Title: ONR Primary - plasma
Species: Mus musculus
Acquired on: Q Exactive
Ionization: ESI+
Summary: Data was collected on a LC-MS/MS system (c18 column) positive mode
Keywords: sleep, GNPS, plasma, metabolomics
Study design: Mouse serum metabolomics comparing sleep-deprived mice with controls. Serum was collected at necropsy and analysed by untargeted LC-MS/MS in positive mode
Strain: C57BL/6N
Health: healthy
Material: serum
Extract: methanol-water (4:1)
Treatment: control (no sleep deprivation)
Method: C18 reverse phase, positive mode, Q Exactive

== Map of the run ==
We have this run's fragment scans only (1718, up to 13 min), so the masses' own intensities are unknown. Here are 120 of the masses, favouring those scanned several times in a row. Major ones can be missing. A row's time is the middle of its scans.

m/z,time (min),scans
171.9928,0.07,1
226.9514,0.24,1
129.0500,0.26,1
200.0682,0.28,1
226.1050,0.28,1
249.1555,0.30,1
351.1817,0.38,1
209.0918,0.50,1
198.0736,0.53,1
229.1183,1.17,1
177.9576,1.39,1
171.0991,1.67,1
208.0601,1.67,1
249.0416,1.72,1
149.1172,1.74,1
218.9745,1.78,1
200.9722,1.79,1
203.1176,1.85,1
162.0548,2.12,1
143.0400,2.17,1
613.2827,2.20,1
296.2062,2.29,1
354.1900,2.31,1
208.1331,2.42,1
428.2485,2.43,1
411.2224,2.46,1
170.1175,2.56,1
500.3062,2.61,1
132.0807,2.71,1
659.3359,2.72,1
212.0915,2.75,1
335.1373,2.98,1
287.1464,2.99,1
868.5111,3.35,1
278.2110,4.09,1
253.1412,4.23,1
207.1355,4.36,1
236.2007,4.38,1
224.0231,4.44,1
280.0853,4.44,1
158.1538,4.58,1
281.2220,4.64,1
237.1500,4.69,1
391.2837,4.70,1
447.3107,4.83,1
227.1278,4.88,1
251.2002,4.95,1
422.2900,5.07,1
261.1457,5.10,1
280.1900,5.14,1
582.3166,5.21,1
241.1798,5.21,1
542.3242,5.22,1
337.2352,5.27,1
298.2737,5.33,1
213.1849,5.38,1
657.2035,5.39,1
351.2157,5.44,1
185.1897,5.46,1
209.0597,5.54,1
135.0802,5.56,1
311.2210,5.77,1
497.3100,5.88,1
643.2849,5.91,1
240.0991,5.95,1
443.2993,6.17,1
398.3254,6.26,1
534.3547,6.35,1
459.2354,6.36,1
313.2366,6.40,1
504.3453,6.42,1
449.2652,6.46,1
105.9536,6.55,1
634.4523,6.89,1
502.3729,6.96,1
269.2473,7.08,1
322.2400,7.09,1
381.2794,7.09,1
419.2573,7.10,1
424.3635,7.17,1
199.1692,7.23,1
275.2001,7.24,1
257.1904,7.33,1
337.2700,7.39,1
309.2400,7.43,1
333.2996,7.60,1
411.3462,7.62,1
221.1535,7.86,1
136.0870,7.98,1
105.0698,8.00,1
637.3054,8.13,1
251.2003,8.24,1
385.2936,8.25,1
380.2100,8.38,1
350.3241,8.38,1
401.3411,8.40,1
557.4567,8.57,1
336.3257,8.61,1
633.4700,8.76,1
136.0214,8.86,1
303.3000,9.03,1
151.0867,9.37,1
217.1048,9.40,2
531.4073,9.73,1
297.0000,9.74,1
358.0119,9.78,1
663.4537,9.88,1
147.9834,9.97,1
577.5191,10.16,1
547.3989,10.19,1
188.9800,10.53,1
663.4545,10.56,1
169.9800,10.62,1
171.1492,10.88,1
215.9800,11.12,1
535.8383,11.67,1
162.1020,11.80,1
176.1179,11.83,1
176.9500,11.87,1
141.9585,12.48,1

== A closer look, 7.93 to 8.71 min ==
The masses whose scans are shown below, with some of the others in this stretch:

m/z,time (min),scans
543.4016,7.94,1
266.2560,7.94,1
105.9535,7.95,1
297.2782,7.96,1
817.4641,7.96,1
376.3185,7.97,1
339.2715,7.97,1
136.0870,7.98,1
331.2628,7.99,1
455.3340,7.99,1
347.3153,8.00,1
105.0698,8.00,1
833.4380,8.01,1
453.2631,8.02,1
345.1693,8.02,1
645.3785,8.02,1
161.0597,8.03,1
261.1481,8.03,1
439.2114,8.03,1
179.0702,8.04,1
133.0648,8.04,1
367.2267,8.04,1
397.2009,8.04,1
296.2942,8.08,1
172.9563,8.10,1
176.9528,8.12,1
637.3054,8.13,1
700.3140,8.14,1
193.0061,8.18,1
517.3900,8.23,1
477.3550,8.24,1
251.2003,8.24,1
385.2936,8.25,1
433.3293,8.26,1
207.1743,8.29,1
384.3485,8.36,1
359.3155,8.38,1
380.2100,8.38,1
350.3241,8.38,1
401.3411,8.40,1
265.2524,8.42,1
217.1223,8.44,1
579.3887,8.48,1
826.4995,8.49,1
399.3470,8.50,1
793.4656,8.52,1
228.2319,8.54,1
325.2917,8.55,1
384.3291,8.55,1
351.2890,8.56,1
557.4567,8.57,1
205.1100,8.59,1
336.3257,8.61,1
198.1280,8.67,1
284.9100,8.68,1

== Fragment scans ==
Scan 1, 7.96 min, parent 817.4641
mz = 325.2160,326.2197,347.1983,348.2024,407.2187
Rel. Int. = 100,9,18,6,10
Tentatively CC(C)(C)c1cc(C(C)(CC(=O)OCCOC(=O)CC(C)(c2ccc(O)c(C(C)(C)C)c2)c2ccc(O)c(C(C)(C)C)c2)c2ccc(O)c(C(C)(C)C)c2)ccc1O (C50H66O8, [M+Na]+).
Annotated peaks:
- 325.2160 C22H29O2+
- 347.1983 C22H28NaO2+
- 407.2187 C24H32NaO4+
Structure candidates for C50H66O8 [M+Na]+, most likely first:
- 0.52 CC(C)(C)c1cc(C(C)(CC(=O)OCCOC(=O)CC(C)(c2ccc(O)c(C(C)(C)C)c2)c2ccc(O)c(C(C)(C)C)c2)c2ccc(O)c(C(C)(C)C)c2)ccc1O
- 0.08 CC(C)(C)c1cc(O)ccc1C(C)(CC(=O)OCCOC(=O)CC(C)(c1ccc(O)cc1C(C)(C)C)c1ccc(O)cc1C(C)(C)C)c1ccc(O)cc1C(C)(C)C
- 0.40 none of these

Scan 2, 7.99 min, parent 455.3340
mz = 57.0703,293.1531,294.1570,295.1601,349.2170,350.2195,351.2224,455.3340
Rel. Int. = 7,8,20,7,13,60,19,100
Ion formula probably C24H48NaO6+. This ion alone may not settle the call.

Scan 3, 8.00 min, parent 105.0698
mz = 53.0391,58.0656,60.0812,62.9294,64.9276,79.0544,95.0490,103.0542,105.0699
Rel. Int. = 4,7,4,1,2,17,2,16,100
Ion formula C8H9+; adduct and structure open.

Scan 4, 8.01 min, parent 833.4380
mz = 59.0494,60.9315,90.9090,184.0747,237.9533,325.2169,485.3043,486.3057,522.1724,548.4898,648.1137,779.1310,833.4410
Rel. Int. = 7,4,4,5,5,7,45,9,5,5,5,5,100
Elutes with scan 1, and the two masses fit one molecule, C50H66O8, as [M+Na]+ there and [M+K]+ here. Tentatively CC(C)(C)c1cc(C(C)(CC(=O)OCCOC(=O)CC(C)(c2ccc(O)c(C(C)(C)C)c2)c2ccc(O)c(C(C)(C)C)c2)c2ccc(O)c(C(C)(C)C)c2)ccc1O (C50H66O8, [M+K]+). Likely class: Benzene and substituted derivatives. This ion alone may not settle the call.
Annotated peaks:
- 59.0494 C3H7O+
- 325.2169 C22H29O2+
- 833.4410 C50H66KO8+ (precursor)

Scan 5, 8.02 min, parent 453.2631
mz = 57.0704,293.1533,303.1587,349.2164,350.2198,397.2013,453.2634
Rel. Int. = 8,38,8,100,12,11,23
Ion formula probably C28H37O5+.
Annotated peaks:
- 57.0704 C4H9+
- 293.1533 C20H21O2+
- 303.1587 C18H23O4+
- 349.2164 C24H29O2+
- 397.2013 C24H29O5+ (loss of C4H8)
- 453.2634 C28H37O5+ (precursor)

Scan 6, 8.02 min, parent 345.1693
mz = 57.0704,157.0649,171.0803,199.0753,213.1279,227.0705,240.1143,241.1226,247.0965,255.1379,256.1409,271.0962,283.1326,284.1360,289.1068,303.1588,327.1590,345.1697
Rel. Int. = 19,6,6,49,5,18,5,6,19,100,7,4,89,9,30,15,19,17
Ion formula C20H25O5+; adduct and structure open.
Annotated peaks:
- 57.0704 C4H9+
- 157.0649 C11H9O+
- 171.0803 C12H11O+
- 199.0753 C13H11O2+
- 213.1279 C15H17O+
- 227.0705 C14H11O3+
- 241.1226 C16H17O2+
- 247.0965 C14H15O4+ (loss of C6H10O)
- 255.1379 C17H19O2+ (loss of C3H6O3)
- 271.0962 C16H15O4+ (loss of C4H10O)
- 283.1326 C18H19O3+ (loss of C2H6O2)
- 289.1068 C16H17O5+ (loss of C4H8)
- 303.1588 C18H23O4+ (loss of C2H2O)
- 327.1590 C20H23O4+ (loss of H2O)
- 345.1697 C20H25O5+ (precursor)

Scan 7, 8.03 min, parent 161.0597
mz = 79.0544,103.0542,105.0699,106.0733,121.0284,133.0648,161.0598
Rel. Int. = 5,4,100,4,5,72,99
Ion formula C10H9O2+; adduct and structure open.
Annotated peaks:
- 79.0544 C6H7+ (loss of C4H2O2)
- 103.0542 C8H7+ (loss of C2H2O2)
- 105.0699 C8H9+ (loss of C2O2)
- 121.0284 C7H5O2+ (loss of C3H4)
- 133.0648 C9H9O+ (loss of CO)
- 161.0598 C10H9O2+ (precursor)

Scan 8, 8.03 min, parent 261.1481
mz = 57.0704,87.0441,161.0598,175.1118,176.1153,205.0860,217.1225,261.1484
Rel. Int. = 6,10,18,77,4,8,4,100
Ion formula C16H21O3+; adduct and structure open.
Annotated peaks:
- 57.0704 C4H9+
- 87.0441 C4H7O2+
- 161.0598 C10H9O2+
- 175.1118 C12H15O+ (loss of C4H6O2)
- 205.0860 C12H13O3+ (loss of C4H8)
- 217.1225 C14H17O2+ (loss of C2H4O)
- 261.1484 C16H21O3+ (precursor)

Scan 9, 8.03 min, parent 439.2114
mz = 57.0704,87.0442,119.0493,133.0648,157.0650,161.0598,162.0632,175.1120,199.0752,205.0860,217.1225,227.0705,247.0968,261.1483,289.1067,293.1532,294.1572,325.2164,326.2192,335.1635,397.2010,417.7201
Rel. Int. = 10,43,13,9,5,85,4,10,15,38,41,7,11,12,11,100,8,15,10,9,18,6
Neutral losses: C2H2O to 397.2010, C6H10O4 to 293.1532. Tentative formulas, best first: C26H31O6+ 0.89. Assuming C26H31O6+: assigned ions: 397.2010 C24H29O5+, 335.1635 C22H23O3+, 325.2164 C22H29O2+, 293.1532 C20H21O2+, 289.1067 C16H17O5+, 261.1483 C16H21O3+, 247.0968 C14H15O4+, 227.0705 C14H11O3+, 217.1225 C14H17O2+, 205.0860 C12H13O3+, 199.0752 C13H11O2+, 175.1120 C12H15O+, 161.0598 C10H9O2+, 157.0650 C11H9O+, 133.0648 C9H9O+, 119.0493 C8H7O+, 87.0442 C4H7O2+, 57.0704 C4H9+. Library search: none.

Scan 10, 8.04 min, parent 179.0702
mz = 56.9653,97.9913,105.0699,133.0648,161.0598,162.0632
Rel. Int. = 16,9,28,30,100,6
Likely formula C10H10O3 ([M+H]+, ion C10H11O3+).
Annotated peaks:
- 105.0699 C8H9+ (loss of C2H2O3)
- 133.0648 C9H9O+ (loss of CH2O2)
- 161.0598 C10H9O2+ (loss of H2O)

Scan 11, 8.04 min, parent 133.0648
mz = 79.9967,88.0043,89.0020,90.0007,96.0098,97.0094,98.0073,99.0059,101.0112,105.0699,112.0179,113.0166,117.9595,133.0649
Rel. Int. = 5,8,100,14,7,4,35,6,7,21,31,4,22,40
Ion formula C9H9O+; adduct and structure open. May be an in-source fragment.
Annotated peaks:
- 105.0699 C8H9+ (loss of CO)
- 133.0649 C9H9O+ (precursor)

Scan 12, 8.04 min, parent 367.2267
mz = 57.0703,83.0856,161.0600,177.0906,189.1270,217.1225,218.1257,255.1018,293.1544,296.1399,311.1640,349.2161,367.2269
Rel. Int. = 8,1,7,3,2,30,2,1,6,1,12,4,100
Ion formula C24H31O3+; adduct and structure open.
Annotated peaks:
- 57.0703 C4H9+
- 83.0856 C6H11+
- 161.0600 C10H9O2+
- 177.0906 C11H13O2+
- 189.1270 C13H17O+
- 217.1225 C14H17O2+
- 255.1018 C16H15O3+
- 293.1544 C20H21O2+ (loss of C4H10O)
- 311.1640 C20H23O3+ (loss of C4H8)
- 349.2161 C24H29O2+ (loss of H2O)
- 367.2269 C24H31O3+ (precursor)

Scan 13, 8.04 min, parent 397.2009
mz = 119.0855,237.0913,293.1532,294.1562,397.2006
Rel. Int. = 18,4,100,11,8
Precursor ion composition C24H29O5+; no structure assigned.
Annotated peaks:
- 119.0855 C9H11+
- 237.0913 C16H13O2+
- 293.1532 C20H21O2+
- 397.2006 C24H29O5+ (precursor)

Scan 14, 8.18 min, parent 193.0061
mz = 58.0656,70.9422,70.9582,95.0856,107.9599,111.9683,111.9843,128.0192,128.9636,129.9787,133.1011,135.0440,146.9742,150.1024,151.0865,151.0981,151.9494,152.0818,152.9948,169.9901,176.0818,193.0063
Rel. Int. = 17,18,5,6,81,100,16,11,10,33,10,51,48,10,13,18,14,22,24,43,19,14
Formula: undetermined. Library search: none.

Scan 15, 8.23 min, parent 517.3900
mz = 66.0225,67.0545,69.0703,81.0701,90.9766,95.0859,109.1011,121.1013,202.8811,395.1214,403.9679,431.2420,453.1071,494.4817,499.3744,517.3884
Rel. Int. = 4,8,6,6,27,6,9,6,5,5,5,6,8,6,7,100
Ion formula probably C32H53O5+. A better scan would help confirm this.

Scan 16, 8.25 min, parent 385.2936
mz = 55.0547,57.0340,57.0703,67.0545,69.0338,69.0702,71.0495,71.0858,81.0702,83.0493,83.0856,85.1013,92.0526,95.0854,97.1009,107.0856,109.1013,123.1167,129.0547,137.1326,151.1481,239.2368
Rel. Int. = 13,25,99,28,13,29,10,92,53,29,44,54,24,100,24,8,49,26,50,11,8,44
Ion formula C22H41O5+; adduct and structure open.
Annotated peaks:
- 55.0547 C4H7+
- 57.0340 C3H5O+
- 57.0703 C4H9+
- 67.0545 C5H7+
- 69.0338 C4H5O+
- 69.0702 C5H9+
- 71.0495 C4H7O+
- 71.0858 C5H11+
- 81.0702 C6H9+
- 83.0493 C5H7O+
- 83.0856 C6H11+
- 85.1013 C6H13+
- 95.0854 C7H11+
- 97.1009 C7H13+
- 107.0856 C8H11+
- 109.1013 C8H13+
- 123.1167 C9H15+
- 129.0547 C6H9O3+
- 137.1326 C10H17+
- 151.1481 C11H19+
- 239.2368 C16H31O+

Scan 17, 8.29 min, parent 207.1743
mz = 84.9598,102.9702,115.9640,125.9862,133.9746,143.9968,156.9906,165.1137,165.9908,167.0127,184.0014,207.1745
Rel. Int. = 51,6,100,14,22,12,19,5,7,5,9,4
Ion formula probably C14H23O+. This spectrum alone may not be enough to confirm it. Some main peaks are unassigned, so the spectrum may be mixed.

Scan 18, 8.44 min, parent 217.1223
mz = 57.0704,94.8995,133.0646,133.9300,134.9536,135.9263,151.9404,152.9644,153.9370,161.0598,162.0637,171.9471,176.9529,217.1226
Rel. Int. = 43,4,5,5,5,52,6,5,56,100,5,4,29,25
Ion formula probably C14H17O2+. This spectrum alone may not be enough to confirm it.
Annotated peaks:
- 57.0704 C4H9+
- 133.0646 C9H9O+ (loss of C5H8O)
- 161.0598 C10H9O2+ (loss of C4H8)
- 217.1226 C14H17O2+ (precursor)

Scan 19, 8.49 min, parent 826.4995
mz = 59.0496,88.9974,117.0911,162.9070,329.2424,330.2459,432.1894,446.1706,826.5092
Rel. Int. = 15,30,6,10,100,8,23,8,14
Small ions: 117.0911 C6H13O2+, 59.0496 C3H7O+. Formula: undetermined. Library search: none.

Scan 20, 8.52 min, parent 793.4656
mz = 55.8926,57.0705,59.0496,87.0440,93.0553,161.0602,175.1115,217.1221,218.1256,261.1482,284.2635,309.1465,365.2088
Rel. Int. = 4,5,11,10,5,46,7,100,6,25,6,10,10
Ion formula probably C50H65O8+.
Annotated peaks:
- 57.0705 C4H9+
- 59.0496 C3H7O+
- 87.0440 C4H7O2+
- 93.0553 C3H9O3+
- 161.0602 C10H9O2+
- 175.1115 C12H15O+
- 217.1221 C14H17O2+
- 261.1482 C16H21O3+

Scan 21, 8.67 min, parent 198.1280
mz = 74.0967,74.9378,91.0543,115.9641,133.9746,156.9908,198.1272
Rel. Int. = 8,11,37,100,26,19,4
Ion formula C14H16N+; adduct and structure open. Some main peaks are unassigned, so the spectrum may be mixed.

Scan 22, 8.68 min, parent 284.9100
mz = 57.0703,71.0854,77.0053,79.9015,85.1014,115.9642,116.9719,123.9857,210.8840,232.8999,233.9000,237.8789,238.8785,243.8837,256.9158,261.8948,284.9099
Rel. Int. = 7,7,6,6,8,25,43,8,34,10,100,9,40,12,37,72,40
Reads as inorganic or metal-containing ion.

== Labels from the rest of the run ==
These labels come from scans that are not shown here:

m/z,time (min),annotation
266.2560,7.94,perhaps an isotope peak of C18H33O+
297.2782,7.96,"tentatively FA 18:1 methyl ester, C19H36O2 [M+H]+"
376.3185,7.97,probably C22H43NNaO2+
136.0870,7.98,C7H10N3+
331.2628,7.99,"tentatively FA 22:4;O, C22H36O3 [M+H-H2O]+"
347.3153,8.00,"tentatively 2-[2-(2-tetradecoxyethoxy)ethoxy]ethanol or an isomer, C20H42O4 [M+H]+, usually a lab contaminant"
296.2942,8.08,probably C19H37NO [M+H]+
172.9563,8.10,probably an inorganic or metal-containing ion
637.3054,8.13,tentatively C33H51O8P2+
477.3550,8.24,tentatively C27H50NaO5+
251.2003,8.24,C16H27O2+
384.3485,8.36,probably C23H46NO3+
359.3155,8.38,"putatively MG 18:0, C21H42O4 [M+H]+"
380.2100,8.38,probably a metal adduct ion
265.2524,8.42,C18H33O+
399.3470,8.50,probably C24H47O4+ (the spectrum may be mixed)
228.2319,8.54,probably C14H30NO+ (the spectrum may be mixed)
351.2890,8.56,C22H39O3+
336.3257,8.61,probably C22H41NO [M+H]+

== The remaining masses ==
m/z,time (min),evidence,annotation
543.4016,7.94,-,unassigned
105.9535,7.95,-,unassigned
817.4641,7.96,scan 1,"tentatively CC(C)(C)c1cc(C(C)(CC(=O)OCCOC(=O)CC(C)(c2ccc(O)c(C(C)(C)C)c2)c2ccc(O)c(C(C)(C)C)c2)c2ccc(O)c(C(C)(C)C)c2)ccc1O, C50H66O8 [M+Na]+, usually a lab contaminant"
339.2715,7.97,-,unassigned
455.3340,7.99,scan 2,tentatively C24H48NaO6+
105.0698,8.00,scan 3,probably C8H9+
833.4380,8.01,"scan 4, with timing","probably [M+K]+ of the molecule that gives 817.4641 (C50H66O8), usually a lab contaminant"
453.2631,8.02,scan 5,tentatively C28H37O5+
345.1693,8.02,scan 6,C20H25O5+
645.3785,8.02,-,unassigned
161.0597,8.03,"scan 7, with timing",probably [M+H-H2O]+ of the molecule that gives 179.0702 (C10H10O3)
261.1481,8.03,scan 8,C16H21O3+
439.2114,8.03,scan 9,unassigned
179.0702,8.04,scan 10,probably C10H10O3 [M+H]+
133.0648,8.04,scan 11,probably C9H9O+
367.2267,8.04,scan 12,C24H31O3+
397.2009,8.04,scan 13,C24H29O5+
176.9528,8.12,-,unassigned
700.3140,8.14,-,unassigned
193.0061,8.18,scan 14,unassigned
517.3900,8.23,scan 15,tentatively C32H53O5+
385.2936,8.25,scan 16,C22H41O5+
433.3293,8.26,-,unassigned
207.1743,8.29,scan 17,tentatively C14H23O+ (the spectrum may be mixed)
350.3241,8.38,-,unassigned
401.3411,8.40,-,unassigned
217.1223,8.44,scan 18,tentatively C14H17O2+
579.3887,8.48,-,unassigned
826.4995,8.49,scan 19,unassigned
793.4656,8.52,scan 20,tentatively C50H65O8+
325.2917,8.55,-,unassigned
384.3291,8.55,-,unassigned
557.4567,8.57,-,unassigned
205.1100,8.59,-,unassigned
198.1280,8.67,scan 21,probably C14H16N+ (the spectrum may be mixed)
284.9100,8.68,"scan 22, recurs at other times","probably an inorganic or metal-containing ion (perhaps background, or a peak's tail)"

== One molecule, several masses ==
- At 7.96 min, 2 masses probably come from one molecule, tentatively CC(C)(C)c1cc(C(C)(CC(=O)OCCOC(=O)CC(C)(c2ccc(O)c(C(C)(C)C)c2)c2ccc(O)c(C(C)(C)C)c2)c2ccc(O)c(C(C)(C)C)c2)ccc1O (C50H66O8), usually a lab contaminant: 817.4641 [M+Na]+ and 833.4380 [M+K]+.
- At 8.04 min, 2 masses probably come from one molecule, C10H10O3: 179.0702 [M+H]+ and 161.0597 [M+H-H2O]+.